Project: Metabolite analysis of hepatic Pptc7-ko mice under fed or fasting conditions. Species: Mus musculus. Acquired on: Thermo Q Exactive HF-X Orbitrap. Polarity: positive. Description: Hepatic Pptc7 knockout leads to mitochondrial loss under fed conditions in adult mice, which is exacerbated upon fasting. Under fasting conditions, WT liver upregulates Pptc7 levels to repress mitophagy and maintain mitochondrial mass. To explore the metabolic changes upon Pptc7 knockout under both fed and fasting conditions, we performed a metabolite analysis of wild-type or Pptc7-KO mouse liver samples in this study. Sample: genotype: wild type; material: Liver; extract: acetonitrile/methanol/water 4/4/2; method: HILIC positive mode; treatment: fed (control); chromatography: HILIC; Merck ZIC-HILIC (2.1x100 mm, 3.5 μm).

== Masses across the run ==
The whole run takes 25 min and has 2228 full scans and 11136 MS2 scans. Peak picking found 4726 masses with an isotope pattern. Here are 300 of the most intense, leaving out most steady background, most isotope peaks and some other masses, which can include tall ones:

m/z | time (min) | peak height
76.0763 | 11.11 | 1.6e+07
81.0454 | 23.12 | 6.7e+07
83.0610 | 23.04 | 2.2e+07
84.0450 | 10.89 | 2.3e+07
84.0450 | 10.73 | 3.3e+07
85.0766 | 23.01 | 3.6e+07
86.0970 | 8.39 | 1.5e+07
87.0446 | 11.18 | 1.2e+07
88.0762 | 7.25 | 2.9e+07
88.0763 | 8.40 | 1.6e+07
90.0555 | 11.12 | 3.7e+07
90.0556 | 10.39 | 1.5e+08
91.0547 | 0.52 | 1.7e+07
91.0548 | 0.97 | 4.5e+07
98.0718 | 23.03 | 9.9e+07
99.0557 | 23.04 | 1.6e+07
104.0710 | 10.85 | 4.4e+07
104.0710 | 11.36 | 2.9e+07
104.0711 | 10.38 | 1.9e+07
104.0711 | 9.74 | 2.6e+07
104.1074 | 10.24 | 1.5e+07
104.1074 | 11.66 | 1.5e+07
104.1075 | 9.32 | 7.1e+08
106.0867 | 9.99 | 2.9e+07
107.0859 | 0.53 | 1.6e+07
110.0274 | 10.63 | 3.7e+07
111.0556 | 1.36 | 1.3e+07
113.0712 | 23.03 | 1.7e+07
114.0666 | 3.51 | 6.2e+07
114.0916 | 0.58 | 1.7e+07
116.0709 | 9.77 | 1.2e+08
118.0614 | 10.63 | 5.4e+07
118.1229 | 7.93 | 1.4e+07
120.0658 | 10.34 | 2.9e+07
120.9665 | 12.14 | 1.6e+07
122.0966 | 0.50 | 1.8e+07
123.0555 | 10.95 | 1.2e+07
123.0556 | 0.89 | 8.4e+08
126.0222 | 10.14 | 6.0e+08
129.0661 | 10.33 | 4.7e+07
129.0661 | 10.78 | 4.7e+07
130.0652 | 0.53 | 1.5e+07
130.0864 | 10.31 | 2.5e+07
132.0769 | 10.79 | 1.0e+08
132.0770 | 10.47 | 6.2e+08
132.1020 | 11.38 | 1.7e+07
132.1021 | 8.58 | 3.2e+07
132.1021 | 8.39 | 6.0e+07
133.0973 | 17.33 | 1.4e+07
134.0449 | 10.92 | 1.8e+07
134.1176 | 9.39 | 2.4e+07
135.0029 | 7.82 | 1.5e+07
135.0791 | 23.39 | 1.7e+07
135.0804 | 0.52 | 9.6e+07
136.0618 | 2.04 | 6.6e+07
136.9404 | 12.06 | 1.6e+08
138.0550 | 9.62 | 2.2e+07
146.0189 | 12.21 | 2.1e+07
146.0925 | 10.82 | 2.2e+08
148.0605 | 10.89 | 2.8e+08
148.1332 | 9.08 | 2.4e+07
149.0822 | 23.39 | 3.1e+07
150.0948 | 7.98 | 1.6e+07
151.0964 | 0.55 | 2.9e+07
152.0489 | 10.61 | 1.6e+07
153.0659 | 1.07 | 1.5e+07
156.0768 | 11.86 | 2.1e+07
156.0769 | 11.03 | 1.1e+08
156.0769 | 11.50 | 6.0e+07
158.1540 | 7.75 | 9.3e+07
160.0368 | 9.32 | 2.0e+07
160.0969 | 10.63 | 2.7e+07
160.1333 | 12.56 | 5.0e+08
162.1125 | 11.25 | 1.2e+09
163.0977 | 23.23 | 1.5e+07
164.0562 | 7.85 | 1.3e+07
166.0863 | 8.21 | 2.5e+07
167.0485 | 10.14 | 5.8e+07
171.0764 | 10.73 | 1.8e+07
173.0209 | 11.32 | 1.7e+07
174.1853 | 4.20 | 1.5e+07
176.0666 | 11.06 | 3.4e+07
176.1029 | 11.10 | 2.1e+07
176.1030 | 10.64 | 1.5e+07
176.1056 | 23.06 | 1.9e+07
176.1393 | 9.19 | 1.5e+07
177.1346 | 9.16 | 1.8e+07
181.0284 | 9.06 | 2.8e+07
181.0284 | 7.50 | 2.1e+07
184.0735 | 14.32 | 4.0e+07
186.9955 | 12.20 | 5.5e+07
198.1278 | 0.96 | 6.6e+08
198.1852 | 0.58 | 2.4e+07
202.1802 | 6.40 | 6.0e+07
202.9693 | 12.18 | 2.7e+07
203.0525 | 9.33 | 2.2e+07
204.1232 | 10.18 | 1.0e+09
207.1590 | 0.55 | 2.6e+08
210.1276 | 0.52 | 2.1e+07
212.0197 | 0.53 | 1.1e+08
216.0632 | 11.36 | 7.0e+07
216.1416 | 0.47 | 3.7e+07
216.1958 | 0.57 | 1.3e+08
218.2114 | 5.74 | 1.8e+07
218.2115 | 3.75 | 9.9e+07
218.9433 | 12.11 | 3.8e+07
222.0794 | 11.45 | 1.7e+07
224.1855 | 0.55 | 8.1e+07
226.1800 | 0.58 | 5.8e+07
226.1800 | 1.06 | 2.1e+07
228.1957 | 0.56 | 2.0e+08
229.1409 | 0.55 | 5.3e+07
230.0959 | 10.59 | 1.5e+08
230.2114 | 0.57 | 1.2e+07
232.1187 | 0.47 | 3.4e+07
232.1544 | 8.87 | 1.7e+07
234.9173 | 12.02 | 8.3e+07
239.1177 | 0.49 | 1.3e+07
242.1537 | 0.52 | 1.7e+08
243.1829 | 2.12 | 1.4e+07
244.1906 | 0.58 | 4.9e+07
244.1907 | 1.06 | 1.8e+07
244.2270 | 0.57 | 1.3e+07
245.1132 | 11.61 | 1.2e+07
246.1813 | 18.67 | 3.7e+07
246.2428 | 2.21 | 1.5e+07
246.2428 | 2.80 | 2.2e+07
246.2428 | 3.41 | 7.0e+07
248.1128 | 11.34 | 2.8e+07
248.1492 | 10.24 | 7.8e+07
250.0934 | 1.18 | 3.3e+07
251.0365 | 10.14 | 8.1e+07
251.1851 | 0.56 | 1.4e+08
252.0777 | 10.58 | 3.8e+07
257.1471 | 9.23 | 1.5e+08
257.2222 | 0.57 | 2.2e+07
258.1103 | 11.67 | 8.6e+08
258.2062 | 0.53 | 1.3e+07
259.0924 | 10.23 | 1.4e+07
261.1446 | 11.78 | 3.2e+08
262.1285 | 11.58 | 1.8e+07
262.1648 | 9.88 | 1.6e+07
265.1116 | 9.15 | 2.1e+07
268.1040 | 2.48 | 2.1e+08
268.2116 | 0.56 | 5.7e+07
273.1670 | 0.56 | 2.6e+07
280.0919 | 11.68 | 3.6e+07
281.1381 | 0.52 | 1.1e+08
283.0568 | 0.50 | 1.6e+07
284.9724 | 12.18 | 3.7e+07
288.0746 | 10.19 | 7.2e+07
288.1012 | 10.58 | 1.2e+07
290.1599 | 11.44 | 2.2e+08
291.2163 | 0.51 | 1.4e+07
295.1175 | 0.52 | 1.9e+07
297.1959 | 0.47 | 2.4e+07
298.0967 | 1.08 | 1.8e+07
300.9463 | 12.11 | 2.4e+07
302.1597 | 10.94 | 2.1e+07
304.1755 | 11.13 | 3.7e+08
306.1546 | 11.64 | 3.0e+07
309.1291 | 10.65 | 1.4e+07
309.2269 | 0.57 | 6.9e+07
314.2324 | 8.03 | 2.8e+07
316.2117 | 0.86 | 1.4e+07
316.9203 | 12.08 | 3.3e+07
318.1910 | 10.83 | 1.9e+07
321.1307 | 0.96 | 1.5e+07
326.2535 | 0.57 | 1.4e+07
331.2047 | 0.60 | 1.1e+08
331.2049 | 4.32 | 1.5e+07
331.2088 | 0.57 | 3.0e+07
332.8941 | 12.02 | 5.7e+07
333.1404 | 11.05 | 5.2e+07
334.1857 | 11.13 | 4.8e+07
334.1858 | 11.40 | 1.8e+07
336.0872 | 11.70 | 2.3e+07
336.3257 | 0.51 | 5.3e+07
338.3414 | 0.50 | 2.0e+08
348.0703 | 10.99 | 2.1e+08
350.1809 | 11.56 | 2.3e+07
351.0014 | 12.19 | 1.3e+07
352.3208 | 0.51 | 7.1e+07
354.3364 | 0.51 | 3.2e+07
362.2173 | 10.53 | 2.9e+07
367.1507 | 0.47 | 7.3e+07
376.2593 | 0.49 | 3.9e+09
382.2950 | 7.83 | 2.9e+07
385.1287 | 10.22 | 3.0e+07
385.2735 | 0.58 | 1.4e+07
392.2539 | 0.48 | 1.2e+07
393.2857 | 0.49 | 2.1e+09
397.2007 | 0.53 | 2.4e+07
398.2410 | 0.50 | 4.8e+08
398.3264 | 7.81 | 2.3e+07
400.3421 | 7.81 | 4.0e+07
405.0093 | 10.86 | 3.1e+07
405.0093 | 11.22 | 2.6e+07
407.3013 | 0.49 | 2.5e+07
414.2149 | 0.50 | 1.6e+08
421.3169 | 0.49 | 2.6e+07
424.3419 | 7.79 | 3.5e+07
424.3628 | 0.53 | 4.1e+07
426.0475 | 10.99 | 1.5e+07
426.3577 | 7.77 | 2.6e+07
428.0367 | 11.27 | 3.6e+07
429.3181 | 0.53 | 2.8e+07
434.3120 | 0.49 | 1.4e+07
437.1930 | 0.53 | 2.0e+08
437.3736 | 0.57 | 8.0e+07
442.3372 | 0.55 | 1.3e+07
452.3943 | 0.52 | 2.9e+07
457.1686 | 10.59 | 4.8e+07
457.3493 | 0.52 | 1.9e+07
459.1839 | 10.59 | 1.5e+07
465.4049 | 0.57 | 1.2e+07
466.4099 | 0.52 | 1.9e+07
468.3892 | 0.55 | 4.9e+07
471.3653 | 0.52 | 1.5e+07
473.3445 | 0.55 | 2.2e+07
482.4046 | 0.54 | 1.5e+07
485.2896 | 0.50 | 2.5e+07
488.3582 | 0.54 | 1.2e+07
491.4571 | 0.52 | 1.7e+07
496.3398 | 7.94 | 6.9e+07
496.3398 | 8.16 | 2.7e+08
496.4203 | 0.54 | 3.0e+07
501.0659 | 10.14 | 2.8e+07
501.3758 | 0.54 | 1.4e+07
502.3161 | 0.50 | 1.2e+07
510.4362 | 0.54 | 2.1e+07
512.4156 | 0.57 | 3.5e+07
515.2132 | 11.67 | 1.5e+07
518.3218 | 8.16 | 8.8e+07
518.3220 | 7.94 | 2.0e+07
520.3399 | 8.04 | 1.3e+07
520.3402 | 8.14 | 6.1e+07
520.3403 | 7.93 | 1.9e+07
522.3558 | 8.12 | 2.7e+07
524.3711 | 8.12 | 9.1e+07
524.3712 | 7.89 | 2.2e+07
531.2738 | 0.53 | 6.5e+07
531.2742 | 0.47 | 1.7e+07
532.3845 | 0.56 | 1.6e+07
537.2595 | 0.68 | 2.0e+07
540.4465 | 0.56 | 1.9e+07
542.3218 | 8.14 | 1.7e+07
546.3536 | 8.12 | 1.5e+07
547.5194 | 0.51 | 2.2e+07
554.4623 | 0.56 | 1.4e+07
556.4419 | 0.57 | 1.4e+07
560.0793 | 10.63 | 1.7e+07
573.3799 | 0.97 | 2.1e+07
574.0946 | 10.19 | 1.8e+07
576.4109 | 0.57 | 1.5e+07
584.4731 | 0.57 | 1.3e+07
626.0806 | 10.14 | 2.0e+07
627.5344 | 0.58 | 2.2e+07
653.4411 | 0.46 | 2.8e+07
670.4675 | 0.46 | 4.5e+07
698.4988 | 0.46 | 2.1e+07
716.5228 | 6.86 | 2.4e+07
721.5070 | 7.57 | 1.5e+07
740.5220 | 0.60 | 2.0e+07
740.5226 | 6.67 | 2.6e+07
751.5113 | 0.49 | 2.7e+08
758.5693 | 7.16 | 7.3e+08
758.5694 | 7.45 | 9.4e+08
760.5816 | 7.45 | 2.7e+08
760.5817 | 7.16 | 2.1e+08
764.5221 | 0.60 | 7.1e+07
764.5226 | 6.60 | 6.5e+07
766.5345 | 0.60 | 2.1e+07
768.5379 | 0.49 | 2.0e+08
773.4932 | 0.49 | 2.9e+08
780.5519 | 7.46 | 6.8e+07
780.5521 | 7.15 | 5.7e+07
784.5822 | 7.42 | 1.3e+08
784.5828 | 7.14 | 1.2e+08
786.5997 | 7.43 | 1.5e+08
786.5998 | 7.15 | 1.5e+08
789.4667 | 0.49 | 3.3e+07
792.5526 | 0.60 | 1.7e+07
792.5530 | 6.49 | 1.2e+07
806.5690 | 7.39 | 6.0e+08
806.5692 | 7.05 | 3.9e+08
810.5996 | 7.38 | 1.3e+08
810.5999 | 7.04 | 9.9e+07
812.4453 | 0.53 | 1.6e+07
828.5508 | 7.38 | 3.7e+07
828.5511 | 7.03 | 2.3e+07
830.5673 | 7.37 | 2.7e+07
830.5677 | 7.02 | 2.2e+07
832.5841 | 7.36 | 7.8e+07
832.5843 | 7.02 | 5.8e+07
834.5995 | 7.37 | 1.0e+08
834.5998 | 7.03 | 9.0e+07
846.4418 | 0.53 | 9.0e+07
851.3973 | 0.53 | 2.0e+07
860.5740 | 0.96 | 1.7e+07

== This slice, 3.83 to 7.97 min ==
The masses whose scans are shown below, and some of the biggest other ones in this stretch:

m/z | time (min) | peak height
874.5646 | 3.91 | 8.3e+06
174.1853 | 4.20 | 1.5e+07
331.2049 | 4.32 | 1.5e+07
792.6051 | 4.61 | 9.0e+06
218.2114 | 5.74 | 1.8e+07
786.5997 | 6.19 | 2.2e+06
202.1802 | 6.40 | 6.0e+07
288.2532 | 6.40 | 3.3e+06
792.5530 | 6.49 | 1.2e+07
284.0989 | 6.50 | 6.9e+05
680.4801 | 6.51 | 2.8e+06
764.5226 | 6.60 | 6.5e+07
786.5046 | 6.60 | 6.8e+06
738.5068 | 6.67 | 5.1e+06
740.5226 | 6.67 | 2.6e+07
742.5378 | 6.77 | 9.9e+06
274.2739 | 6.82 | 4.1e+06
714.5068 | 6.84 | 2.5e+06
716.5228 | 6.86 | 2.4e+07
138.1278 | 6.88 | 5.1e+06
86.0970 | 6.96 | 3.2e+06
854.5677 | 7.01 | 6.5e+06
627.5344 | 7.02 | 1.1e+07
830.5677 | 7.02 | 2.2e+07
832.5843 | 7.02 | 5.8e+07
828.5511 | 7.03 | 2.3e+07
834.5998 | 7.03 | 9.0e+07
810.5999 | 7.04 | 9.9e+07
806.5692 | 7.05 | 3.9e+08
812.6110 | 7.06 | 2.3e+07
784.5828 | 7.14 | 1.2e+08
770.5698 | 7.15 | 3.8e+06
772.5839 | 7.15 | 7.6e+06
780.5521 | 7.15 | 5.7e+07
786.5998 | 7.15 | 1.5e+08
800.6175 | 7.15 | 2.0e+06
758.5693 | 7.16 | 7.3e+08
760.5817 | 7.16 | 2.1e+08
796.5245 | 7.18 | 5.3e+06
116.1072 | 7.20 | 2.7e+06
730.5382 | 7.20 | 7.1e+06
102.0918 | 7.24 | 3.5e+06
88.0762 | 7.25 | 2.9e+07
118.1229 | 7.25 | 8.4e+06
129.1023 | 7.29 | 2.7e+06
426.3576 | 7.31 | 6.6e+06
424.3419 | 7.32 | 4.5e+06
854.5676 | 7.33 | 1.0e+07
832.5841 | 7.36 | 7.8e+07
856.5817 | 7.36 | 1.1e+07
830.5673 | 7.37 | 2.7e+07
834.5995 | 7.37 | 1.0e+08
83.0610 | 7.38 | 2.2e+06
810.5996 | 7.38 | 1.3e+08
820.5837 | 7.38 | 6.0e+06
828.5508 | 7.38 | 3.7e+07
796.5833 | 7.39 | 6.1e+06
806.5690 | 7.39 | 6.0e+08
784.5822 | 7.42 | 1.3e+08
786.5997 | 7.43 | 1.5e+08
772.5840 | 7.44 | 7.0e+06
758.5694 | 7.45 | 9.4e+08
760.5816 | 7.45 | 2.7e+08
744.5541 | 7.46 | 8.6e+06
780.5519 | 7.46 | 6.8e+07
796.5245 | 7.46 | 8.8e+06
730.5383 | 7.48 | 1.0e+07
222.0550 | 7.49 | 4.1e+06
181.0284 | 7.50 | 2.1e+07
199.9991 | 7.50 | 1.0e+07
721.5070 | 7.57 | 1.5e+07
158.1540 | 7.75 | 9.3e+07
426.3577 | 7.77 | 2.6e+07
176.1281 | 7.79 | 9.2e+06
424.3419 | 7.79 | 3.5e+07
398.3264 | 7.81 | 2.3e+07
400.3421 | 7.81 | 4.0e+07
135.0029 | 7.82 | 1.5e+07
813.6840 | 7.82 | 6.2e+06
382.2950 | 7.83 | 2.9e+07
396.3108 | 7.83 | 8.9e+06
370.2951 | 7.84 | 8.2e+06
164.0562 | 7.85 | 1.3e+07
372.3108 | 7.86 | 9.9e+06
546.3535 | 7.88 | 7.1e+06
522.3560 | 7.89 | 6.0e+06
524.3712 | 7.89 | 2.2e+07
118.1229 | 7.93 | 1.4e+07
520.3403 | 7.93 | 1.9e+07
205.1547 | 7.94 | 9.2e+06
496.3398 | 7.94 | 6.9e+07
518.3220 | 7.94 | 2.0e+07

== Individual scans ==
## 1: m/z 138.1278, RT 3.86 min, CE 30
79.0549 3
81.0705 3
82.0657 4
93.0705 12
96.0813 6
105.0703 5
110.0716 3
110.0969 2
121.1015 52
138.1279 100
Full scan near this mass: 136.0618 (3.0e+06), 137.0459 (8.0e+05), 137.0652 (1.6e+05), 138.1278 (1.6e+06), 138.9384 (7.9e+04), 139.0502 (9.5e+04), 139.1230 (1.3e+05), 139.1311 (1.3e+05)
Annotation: The ion is C9H16N+. (p = 1.00).
Peaks:
79.0549 = C6H7+ (loss of C3H9N)
81.0705 = C6H9+ (loss of C3H7N)
82.0657 = C5H8N+ (loss of C4H8)
93.0705 = C7H9+ (loss of C2H7N)
96.0813 = C6H10N+ (loss of C3H6)
110.0969 = C7H12N+ (loss of C2H4)
121.1015 = C9H13+ (loss of NH3)
138.1279 = C9H16N+ precursor

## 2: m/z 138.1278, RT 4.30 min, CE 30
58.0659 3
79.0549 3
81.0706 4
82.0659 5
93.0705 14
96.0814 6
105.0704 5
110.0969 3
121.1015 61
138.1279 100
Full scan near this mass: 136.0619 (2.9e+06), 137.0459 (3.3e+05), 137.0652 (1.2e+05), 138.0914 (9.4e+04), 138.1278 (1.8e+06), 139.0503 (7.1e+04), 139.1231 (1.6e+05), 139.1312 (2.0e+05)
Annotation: The ion is C9H16N+. (p = 1.00).
Peaks:
58.0659 = C3H8N+ (loss of C6H8)
79.0549 = C6H7+ (loss of C3H9N)
81.0706 = C6H9+ (loss of C3H7N)
82.0659 = C5H8N+ (loss of C4H8)
93.0705 = C7H9+ (loss of C2H7N)
96.0814 = C6H10N+ (loss of C3H6)
110.0969 = C7H12N+ (loss of C2H4)
121.1015 = C9H13+ (loss of NH3)
138.1279 = C9H16N+ precursor

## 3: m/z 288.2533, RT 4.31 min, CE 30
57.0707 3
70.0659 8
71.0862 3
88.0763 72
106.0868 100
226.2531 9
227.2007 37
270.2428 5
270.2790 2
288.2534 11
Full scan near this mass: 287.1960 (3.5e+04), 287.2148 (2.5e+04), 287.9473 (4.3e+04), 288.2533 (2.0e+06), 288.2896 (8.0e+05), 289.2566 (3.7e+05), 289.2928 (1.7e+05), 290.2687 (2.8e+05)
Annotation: Level 2: Lauryl diethanolamide | C16H33NO3 | [M+H]+ | CCCCCCCCCCCC(=O)N(CCO)CCO Chain isomers are possible. (Fatty Acyls).
Peaks:
70.0659 = C4H8N+
71.0862 = C5H11+
88.0763 = C4H10NO+
106.0868 = C4H12NO2+
227.2007 = C14H27O2+ (loss of C2H7NO)
270.2428 = C16H32NO2+ (loss of H2O)
288.2534 = C16H34NO3+ precursor

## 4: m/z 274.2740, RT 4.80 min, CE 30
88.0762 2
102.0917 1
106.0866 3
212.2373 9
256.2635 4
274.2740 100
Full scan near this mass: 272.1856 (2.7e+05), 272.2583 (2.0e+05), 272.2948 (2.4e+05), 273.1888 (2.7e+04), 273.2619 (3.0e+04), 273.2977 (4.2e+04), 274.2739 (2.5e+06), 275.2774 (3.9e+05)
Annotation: Ion C16H36NO2+, likely [M+H]+ of C16H35NO2; structure open. (p = 0.73).
Peaks:
88.0762 = C4H10NO+
102.0917 = C5H12NO+
106.0866 = C4H12NO2+
212.2373 = C14H30N+ (loss of C2H6O2)
274.2740 = C16H36NO2+ precursor
Chance of each structure:
Palmitic acid, CCCCCCCCCCCCCCCC(=O)O as [M+NH4]+, p=0.16
Lauryldiethanolamine, CCCCCCCCCCCCN(CCO)CCO as [M+H]+, p=0.05
other, p=0.79

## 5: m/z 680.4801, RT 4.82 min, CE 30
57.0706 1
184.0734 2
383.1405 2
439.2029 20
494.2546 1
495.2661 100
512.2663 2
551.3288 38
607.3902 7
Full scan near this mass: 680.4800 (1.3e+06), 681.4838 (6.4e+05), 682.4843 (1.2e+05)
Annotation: Ion formula probably C42H67NO4P+.

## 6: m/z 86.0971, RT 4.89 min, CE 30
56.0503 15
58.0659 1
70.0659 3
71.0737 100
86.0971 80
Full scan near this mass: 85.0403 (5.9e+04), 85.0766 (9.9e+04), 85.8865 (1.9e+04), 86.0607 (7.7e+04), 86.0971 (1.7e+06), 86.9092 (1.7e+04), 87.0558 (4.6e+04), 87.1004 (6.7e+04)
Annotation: Ion formula probably C5H12N+. (p = 0.84).
Peaks:
56.0503 = C3H6N+ (loss of C2H6)
86.0971 = C5H12N+ precursor
Chance of each structure:
n,n,n-trimethylethenaminium, C=C[N+](C)(C)C as [M]+, p=0.17
diethyl(methanidylidene)azanium, [CH-]=[N+](CC)CC as [M+H]+, p=0.07
N-ethenyl-N-methylethanamine, C=CN(C)CC as [M+H]+, p=0.03
other, p=0.73

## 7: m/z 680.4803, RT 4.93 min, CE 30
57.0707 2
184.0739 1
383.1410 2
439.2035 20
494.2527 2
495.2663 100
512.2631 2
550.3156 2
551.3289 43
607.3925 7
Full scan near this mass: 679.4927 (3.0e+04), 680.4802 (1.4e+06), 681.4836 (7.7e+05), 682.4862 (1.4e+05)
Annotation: Ion formula probably C42H67NO4P+.

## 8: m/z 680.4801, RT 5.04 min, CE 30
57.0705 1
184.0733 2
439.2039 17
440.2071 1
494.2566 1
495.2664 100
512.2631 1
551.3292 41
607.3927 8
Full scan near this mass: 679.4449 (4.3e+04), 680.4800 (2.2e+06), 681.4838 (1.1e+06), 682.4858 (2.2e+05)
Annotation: Tentatively Tris(2,4-di-tert-butylphenyl)phosphate, CC(C)(C)c1ccc(OP(=O)(Oc2ccc(C(C)(C)C)cc2C(C)(C)C)Oc2ccc(C(C)(C)C)cc2C(C)(C)C)c(C(C)(C)C)c1 or a related isomer (C42H63O4P, [M+NH4]+). (p = 0.63). Class: Organic phosphoric acids and derivatives.
Peaks:
439.2039 = C26H32O4P+
495.2664 = C30H40O4P+
551.3292 = C34H48O4P+
607.3927 = C38H56O4P+ (loss of C4H11N)
Chance of each structure for C42H63O4P [M+NH4]+:
Tris(2,4-di-tert-butylphenyl)phosphate, CC(C)(C)c1ccc(OP(=O)(Oc2ccc(C(C)(C)C)cc2C(C)(C)C)Oc2ccc(C(C)(C)C)cc2C(C)(C)C)c(C(C)(C)C)c1, p=0.31
other, p=0.69

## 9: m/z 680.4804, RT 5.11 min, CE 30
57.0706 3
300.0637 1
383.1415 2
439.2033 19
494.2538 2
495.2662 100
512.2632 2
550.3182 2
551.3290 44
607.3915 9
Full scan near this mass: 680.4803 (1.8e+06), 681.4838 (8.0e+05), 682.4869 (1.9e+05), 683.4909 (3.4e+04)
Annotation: Ion formula probably C42H67NO4P+.

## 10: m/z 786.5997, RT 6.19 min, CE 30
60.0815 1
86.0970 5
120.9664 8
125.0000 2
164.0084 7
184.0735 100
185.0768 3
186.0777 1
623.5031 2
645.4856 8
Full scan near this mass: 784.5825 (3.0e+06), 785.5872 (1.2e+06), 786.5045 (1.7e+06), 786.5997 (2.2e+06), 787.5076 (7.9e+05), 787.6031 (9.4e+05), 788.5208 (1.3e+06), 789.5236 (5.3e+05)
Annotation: Level 3: PC 36:2 | C44H84NO8P | [M+H]+.
Peaks:
86.0970 = C5H12N+
184.0735 = C5H15NO4P+

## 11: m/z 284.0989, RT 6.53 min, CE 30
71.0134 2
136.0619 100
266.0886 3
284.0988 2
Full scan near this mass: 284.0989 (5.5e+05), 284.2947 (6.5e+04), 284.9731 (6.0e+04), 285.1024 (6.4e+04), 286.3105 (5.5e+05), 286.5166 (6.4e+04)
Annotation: Ion C10H14N5O5+, likely [M+H]+ of C10H13N5O5; structure open. (p = 0.99) Class: Purine nucleosides.

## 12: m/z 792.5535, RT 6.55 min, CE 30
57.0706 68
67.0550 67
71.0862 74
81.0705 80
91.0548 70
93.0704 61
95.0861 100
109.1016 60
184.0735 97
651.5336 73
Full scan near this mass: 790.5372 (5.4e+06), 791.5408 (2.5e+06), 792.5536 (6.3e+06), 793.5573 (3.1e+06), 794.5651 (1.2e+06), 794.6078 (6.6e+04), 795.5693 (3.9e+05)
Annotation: The ion is C45H79NO8P+. (p = 1.00). Class: Glycerophospholipids.
Peaks:
57.0706 = C4H9+
67.0550 = C5H7+
71.0862 = C5H11+
81.0705 = C6H9+
91.0548 = C7H7+
93.0704 = C7H9+
95.0861 = C7H11+
109.1016 = C8H13+
184.0735 = C5H15NO4P+

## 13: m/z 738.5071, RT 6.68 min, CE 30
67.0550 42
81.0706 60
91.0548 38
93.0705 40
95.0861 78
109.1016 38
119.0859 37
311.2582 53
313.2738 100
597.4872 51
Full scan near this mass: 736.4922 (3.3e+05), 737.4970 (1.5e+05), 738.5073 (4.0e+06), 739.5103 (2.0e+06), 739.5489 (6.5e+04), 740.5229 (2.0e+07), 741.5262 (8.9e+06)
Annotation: Lipid: PE 36:5 (C41H72NO8P, [M+H]+). Only the total of carbons and double bonds is known.
Peaks:
67.0550 = C5H7+
81.0706 = C6H9+
91.0548 = C7H7+
93.0705 = C7H9+
95.0861 = C7H11+
109.1016 = C8H13+
119.0859 = C9H11+

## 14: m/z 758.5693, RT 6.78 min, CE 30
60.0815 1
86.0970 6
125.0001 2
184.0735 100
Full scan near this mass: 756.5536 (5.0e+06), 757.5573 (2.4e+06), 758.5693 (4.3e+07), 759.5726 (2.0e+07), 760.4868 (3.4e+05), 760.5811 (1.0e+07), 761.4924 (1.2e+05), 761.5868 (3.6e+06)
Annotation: Lipid PC 34:2 (C42H80NO8P, [M+H]+); chains and positions are not fixed. (p = 0.99).
Peaks:
86.0970 = C5H12N+
184.0735 = C5H15NO4P+

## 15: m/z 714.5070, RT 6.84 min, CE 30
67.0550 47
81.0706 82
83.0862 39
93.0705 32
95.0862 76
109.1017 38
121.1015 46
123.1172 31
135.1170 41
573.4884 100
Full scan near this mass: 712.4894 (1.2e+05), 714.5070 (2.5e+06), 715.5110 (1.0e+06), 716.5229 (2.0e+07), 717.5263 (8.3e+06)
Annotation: The ion is C39H73NO8P+. (p = 1.00). Class: Glycerophospholipids.
Peaks:
67.0550 = C5H7+
81.0706 = C6H9+
83.0862 = C6H11+
93.0705 = C7H9+
95.0862 = C7H11+
109.1017 = C8H13+
121.1015 = C9H13+
123.1172 = C9H15+
135.1170 = C10H15+
573.4884 = C37H65O4+

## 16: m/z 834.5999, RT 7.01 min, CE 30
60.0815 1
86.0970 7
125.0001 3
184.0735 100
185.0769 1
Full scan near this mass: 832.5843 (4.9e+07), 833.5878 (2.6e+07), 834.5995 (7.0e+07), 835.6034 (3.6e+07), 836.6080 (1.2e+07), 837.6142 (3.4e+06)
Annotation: phosphatidylcholine; PC 40:6; C48H84NO8P; [M+H]+. Only the total of carbons and double bonds is known.
Peaks:
86.0970 = C5H12N+
184.0735 = C5H15NO4P+

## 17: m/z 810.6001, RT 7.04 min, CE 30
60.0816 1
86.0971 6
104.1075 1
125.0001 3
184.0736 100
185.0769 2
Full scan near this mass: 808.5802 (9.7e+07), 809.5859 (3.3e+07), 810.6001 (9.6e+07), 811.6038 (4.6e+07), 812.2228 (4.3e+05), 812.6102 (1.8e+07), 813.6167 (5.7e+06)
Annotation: Level 3: PC 38:4 | C46H84NO8P | [M+H]+. Only the total of carbons and double bonds is known.
Peaks:
86.0971 = C5H12N+
184.0736 = C5H15NO4P+

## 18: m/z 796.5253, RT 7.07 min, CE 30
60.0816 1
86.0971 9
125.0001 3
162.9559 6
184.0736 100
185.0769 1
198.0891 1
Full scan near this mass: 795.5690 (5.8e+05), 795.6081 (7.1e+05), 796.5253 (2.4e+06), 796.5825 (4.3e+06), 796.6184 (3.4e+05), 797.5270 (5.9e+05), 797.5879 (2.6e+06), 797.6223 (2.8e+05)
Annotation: This mass peaks at the same time as that of scan 14, and the two masses fit one molecule, C42H80NO8P, as [M+H]+ there and [M+K]+ here. Lipid PC 34:2 (C42H80NO8P, [M+K]+); chains and positions are not fixed. This ion alone may not settle the call. (p = 0.92).
Peaks:
86.0971 = C5H12N+
162.9559 = C2H5KO4P+

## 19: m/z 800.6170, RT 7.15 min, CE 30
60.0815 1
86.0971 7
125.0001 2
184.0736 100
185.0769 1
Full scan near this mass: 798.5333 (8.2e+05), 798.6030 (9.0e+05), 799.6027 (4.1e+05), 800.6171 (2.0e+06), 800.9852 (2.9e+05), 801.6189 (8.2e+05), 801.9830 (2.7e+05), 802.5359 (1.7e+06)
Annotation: The ion is C45H87NO8P+. (p = 1.00). Class: Glycerophospholipids.
Peaks:
86.0971 = C5H12N+
184.0736 = C5H15NO4P+

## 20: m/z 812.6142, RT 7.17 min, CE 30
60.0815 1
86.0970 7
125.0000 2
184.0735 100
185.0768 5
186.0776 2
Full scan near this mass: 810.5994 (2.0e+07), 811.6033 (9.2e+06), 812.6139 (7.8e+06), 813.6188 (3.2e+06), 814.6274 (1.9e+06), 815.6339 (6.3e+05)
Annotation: [M+H]+ of PC 38:3, C46H86NO8P (rule-based lipid annotation).
Peaks:
86.0970 = C5H12N+
184.0735 = C5H15NO4P+

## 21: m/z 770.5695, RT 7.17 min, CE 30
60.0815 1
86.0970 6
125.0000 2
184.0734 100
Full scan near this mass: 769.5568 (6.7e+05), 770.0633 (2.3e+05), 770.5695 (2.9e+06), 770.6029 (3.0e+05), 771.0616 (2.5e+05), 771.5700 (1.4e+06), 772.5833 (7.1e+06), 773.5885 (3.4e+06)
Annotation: Ion C43H81NO8P+, likely [M+H]+ of C43H80NO8P; structure open. (p = 0.98). Class: Glycerophospholipids.
Peaks:
86.0970 = C5H12N+
184.0734 = C5H15NO4P+

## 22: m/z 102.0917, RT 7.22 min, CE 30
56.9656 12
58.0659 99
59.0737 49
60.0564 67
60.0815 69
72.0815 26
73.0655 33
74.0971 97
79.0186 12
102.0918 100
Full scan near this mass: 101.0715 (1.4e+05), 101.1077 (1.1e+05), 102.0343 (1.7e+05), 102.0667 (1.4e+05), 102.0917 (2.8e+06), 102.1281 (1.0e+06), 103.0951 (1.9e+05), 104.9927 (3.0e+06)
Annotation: The ion is C5H12NO+. (p = 0.93).
Peaks:
58.0659 = C3H8N+ (loss of C2H4O)
60.0815 = C3H10N+ (loss of C2H2O)
72.0815 = C4H10N+ (loss of CH2O)
73.0655 = C4H9O+ (loss of CH3N)
74.0971 = C4H12N+ (loss of CO)
102.0918 = C5H12NO+ precursor

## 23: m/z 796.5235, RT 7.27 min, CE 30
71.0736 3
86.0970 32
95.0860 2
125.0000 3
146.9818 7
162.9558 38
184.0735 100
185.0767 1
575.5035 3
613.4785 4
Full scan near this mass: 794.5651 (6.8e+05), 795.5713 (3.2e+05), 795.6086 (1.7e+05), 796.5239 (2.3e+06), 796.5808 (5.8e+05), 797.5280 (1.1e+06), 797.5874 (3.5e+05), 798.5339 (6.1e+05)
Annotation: This mass peaks at the same time as that of scan 14, and the two masses fit one molecule, C42H80NO8P, as [M+H]+ there and [M+K]+ here. Likely the lipid PC 34:2 (C42H80NO8P, [M+K]+). This ion alone may not settle the call. (p = 0.89).
Peaks:
86.0970 = C5H12N+
162.9558 = C2H5KO4P+

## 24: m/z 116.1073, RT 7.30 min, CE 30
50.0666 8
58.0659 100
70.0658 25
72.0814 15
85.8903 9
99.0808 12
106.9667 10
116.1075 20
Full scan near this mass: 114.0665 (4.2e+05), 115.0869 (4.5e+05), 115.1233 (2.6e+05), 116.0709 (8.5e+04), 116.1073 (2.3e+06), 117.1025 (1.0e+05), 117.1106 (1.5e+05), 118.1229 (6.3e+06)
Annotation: The ion is C6H14NO+. (p = 0.99).
Peaks:
58.0659 = C3H8N+ (loss of C3H6O)
70.0658 = C4H8N+ (loss of C2H6O)
72.0814 = C4H10N+ (loss of C2H4O)
99.0808 = C6H11O+ (loss of NH3)
116.1075 = C6H14NO+ precursor

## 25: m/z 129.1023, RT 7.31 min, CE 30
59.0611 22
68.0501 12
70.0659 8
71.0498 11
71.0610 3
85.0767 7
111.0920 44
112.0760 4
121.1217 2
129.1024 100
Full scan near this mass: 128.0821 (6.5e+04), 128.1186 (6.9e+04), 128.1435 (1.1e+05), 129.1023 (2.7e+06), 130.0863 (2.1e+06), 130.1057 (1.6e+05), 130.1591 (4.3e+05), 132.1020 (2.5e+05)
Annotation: Ion C6H13N2O+, likely [M+H]+ of C6H12N2O; structure open. (p = 0.77).
Peaks:
59.0611 = C2H7N2+ (loss of C4H6O)
68.0501 = C4H6N+ (loss of C2H7NO)
70.0659 = C4H8N+ (loss of C2H5NO)
71.0498 = C4H7O+ (loss of C2H6N2)
71.0610 = C3H7N2+ (loss of C3H6O)
85.0767 = C4H9N2+ (loss of C2H4O)
111.0920 = C6H11N2+ (loss of H2O)
112.0760 = C6H10NO+ (loss of NH3)
129.1024 = C6H13N2O+ precursor

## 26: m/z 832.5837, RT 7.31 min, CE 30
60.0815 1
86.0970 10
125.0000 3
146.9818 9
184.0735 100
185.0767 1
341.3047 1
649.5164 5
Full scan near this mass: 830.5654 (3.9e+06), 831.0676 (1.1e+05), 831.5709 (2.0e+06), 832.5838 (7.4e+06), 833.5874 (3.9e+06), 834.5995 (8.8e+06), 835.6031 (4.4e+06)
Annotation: Ion formula probably C46H84NNaO8P+. (p = 0.87). Class: Glycerophospholipids. This ion alone may not settle the call.
Peaks:
86.0970 = C5H12N+
146.9818 = C2H5NaO4P+

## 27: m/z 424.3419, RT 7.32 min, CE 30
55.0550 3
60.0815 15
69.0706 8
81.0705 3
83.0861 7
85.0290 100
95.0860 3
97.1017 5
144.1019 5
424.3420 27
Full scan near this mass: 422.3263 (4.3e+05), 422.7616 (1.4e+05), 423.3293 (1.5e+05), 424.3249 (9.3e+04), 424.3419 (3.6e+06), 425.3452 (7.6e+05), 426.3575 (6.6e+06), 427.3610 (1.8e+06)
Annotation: The ion is C25H46NO4+. (p = 1.00). Class: Fatty Acyls.
Peaks:
60.0815 = C3H10N+
69.0706 = C5H9+
83.0861 = C6H11+
85.0290 = C4H5O2+
97.1017 = C7H13+
144.1019 = C7H14NO2+
424.3420 = C25H46NO4+ precursor

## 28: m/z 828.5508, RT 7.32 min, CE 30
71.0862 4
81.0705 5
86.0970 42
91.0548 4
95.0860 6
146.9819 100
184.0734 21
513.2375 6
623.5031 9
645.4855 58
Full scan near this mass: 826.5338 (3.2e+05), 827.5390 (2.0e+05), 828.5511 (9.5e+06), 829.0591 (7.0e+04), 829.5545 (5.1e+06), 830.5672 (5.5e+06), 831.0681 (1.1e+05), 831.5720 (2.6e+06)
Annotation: Ion C46H80NNaO8P+, likely [M+Na]+ of C46H80NO8P; structure open. (p = 0.83). Class: Glycerophospholipids.
Peaks:
81.0705 = C6H9+
86.0970 = C5H12N+
95.0860 = C7H11+
146.9819 = C2H5NaO4P+
645.4855 = C34H71NaO7P+

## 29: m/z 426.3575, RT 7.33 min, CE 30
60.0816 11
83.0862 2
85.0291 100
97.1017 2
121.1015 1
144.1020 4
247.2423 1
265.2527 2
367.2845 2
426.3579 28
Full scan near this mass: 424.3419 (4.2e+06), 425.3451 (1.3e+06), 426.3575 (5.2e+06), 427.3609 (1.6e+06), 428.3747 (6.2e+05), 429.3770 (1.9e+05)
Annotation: The ion is C25H48NO4+. (p = 1.00). Class: Fatty Acyls.
Peaks:
60.0816 = C3H10N+
85.0291 = C4H5O2+
426.3579 = C25H48NO4+ precursor

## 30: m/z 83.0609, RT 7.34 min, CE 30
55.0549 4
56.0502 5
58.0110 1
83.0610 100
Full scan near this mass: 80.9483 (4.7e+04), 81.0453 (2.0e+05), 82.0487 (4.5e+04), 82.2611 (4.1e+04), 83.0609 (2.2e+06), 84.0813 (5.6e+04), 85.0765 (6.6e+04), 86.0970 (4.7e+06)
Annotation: Ion C4H7N2+, likely [M+H]+ of C4H6N2; structure open.

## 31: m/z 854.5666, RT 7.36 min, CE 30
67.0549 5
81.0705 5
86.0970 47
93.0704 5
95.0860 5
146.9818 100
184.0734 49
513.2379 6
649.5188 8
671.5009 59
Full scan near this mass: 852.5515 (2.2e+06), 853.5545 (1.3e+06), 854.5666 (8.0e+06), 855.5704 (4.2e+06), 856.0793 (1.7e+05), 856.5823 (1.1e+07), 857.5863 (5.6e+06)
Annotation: Ion C48H82NNaO8P+, likely [M+Na]+ of C48H82NO8P; structure open. (p = 0.91). Class: Glycerophospholipids.
Peaks:
67.0549 = C5H7+
81.0705 = C6H9+
86.0970 = C5H12N+
93.0704 = C7H9+
95.0860 = C7H11+
146.9818 = C2H5NaO4P+
671.5009 = C36H73NaO7P+

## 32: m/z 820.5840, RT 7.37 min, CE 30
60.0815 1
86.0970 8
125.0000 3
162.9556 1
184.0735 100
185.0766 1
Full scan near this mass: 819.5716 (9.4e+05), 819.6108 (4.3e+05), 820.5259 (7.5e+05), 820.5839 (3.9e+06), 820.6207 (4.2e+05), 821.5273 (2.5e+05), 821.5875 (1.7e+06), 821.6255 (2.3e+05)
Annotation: The ion is C47H83NO8P+. (p = 0.99). Class: Glycerophospholipids.
Peaks:
86.0970 = C5H12N+
184.0735 = C5H15NO4P+

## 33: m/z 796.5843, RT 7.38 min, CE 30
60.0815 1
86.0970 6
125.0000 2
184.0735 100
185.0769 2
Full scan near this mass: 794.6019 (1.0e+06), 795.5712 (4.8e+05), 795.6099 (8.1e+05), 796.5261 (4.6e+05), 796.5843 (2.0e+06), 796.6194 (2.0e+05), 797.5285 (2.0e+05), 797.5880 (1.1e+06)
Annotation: The ion is C45H83NO8P+. (p = 1.00). Class: Glycerophospholipids.
Peaks:
86.0970 = C5H12N+
184.0735 = C5H15NO4P+

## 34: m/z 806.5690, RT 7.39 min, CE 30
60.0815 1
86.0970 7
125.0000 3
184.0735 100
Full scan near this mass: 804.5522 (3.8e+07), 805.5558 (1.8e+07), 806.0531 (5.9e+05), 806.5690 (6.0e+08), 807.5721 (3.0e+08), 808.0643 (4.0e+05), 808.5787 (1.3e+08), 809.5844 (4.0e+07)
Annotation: Comes out with scan 28, and together they fit one molecule, C46H80NO8P, as [M+Na]+ there and [M+H]+ here. Lipid PC 38:6 (C46H80NO8P, [M+H]+); chains and positions are not fixed. (p = 0.97).
Peaks:
86.0970 = C5H12N+
184.0735 = C5H15NO4P+

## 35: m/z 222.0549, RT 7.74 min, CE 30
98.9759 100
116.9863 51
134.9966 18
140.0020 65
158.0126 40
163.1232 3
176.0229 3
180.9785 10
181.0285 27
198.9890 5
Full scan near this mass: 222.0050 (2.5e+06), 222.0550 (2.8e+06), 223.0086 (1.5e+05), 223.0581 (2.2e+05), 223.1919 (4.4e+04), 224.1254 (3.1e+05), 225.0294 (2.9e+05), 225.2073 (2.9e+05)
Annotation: Likely calcium adduct ion: CaC8H12N3O2+. (p = 0.70)

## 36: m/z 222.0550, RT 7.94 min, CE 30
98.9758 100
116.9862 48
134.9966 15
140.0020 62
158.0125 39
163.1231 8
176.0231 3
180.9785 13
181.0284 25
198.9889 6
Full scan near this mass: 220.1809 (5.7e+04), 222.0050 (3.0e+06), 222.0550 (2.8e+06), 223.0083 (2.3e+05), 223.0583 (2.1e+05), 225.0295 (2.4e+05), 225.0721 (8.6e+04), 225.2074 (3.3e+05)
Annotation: Likely calcium adduct ion: CaC8H12N3O2+. (p = 0.70) The spectrum may be mixed.

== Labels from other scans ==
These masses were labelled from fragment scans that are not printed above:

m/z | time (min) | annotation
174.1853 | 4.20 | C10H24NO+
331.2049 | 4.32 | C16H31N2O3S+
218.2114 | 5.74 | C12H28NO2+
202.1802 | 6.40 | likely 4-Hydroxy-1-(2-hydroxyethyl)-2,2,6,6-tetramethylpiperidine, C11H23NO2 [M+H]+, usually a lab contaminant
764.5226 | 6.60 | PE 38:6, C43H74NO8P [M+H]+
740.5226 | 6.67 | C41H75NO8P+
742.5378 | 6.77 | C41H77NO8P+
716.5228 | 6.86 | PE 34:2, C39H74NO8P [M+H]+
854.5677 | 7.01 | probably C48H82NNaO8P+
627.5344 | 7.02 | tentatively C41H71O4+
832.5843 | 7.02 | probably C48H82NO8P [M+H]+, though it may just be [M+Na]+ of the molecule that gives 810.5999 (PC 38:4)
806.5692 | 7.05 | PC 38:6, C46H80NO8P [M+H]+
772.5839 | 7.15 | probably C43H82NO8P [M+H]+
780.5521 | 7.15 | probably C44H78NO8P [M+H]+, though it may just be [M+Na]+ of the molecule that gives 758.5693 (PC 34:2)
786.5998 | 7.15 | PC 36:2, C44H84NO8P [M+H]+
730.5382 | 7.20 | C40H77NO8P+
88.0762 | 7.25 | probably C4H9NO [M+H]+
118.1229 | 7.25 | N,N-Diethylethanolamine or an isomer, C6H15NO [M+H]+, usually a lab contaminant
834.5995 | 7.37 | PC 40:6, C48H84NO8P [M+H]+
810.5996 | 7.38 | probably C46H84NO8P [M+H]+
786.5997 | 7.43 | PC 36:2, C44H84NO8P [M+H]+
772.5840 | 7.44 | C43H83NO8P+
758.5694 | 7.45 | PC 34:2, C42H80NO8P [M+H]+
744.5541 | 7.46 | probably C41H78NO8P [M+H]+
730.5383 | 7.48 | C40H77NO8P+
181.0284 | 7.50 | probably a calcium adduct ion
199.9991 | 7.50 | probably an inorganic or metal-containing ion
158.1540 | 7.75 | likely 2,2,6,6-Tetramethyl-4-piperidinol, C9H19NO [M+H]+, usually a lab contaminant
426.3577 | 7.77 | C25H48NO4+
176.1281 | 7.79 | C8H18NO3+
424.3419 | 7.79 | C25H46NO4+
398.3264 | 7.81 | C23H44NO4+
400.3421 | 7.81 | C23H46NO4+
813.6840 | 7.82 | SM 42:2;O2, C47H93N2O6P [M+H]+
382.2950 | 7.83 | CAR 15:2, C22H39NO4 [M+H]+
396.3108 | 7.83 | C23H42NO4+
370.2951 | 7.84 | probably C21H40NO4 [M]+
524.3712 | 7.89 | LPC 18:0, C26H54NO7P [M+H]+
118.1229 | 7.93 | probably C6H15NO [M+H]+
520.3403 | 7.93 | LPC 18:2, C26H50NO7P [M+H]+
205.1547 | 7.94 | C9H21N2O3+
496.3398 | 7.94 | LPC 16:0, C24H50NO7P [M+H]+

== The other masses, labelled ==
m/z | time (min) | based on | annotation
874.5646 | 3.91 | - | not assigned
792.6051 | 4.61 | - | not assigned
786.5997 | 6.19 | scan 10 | PC 36:2, C44H84NO8P [M+H]+
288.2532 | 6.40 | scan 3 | putatively Lauryl diethanolamide or an isomer, C16H33NO3 [M+H]+, usually a lab contaminant
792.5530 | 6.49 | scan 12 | C45H79NO8P+
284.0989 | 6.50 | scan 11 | probably C10H13N5O5 [M+H]+
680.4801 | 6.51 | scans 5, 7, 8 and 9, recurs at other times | tentatively Tris(2,4-di-tert-butylphenyl)phosphate or an isomer, C42H63O4P [M+NH4]+, usually a lab contaminant (perhaps background, or a peak's tail)
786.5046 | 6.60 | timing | probably [M+Na]+ of the molecule that gives 764.5226 (PE 38:6)
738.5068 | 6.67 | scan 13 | PE 36:5, C41H72NO8P [M+H]+
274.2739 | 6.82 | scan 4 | probably C16H35NO2 [M+H]+
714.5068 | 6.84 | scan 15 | C39H73NO8P+
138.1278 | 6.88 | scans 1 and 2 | C9H16N+
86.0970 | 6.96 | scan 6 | tentatively C5H12N+
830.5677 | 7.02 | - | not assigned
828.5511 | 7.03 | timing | probably [M+Na]+ of the molecule that gives 806.5692 (PC 38:6)
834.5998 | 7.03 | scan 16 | PC 40:6, C48H84NO8P [M+H]+
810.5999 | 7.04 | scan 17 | PC 38:4, C46H84NO8P [M+H]+
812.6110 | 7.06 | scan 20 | PC 38:3, C46H86NO8P [M+H]+
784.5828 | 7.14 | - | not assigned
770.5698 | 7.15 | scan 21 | probably C43H80NO8P [M+H]+
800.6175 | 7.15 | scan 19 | C45H87NO8P+
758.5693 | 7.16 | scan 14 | PC 34:2, C42H80NO8P [M+H]+
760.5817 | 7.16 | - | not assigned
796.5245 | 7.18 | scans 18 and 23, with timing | probably [M+K]+ of the molecule that gives 758.5693 (PC 34:2)
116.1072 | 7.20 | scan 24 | C6H14NO+
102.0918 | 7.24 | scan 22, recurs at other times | C5H12NO+ (perhaps background, or a peak's tail)
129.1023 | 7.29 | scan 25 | probably C6H12N2O [M+H]+
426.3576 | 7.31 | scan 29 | C25H48NO4+
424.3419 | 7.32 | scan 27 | C25H46NO4+
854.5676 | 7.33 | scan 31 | probably C48H82NO8P [M+Na]+
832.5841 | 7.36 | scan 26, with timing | probably [M+Na]+ of the molecule that gives 810.5996 (C46H84NO8P)
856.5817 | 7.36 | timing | probably [M+Na]+ of the molecule that gives 834.5995 (PC 40:6)
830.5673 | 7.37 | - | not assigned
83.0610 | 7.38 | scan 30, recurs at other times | probably C4H6N2 [M+H]+ (perhaps background, or a peak's tail)
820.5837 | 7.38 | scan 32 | C47H83NO8P+
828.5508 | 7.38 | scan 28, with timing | probably [M+Na]+ of the molecule that gives 806.5690 (PC 38:6)
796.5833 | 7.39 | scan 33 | C45H83NO8P+
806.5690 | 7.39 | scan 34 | PC 38:6, C46H80NO8P [M+H]+
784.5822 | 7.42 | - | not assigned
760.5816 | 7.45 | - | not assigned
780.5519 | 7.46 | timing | probably [M+Na]+ of the molecule that gives 758.5694 (PC 34:2)
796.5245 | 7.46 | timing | probably [M+K]+ of the molecule that gives 758.5694 (PC 34:2)
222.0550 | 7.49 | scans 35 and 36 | probably a calcium adduct ion
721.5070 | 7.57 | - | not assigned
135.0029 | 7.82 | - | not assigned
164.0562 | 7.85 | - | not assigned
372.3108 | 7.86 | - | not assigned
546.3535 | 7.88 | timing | probably [M+Na]+ of the molecule that gives 524.3712 (LPC 18:0)
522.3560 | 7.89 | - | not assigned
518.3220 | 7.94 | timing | probably [M+Na]+ of the molecule that gives 496.3398 (LPC 16:0)

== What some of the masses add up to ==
- At 6.60 min, 2 masses probably come from one molecule, PE 38:6 (C43H74NO8P): 764.5226 [M+H]+ and 786.5046 [M+Na]+.
- At 7.05 min, 2 masses probably come from one molecule, PC 38:6 (C46H80NO8P): 806.5692 [M+H]+ and 828.5511 [M+Na]+.
- At 7.16 min, 2 masses probably come from one molecule, PC 34:2 (C42H80NO8P): 758.5693 [M+H]+ and 796.5245 [M+K]+.
- At 7.37 min, 2 masses probably come from one molecule, PC 40:6 (C48H84NO8P): 834.5995 [M+H]+ and 856.5817 [M+Na]+.
- At 7.38 min, 2 masses probably come from one molecule, C46H84NO8P: 810.5996 [M+H]+ and 832.5841 [M+Na]+.
- At 7.39 min, 2 masses probably come from one molecule, PC 38:6 (C46H80NO8P): 806.5690 [M+H]+ and 828.5508 [M+Na]+.
- At 7.45 min, 3 masses probably come from one molecule, PC 34:2 (C42H80NO8P): 758.5694 [M+H]+, 780.5519 [M+Na]+ and 796.5245 [M+K]+.
- At 7.89 min, 2 masses probably come from one molecule, LPC 18:0 (C26H54NO7P): 524.3712 [M+H]+ and 546.3535 [M+Na]+.
- At 7.94 min, 2 masses probably come from one molecule, LPC 16:0 (C24H50NO7P): 496.3398 [M+H]+ and 518.3220 [M+Na]+.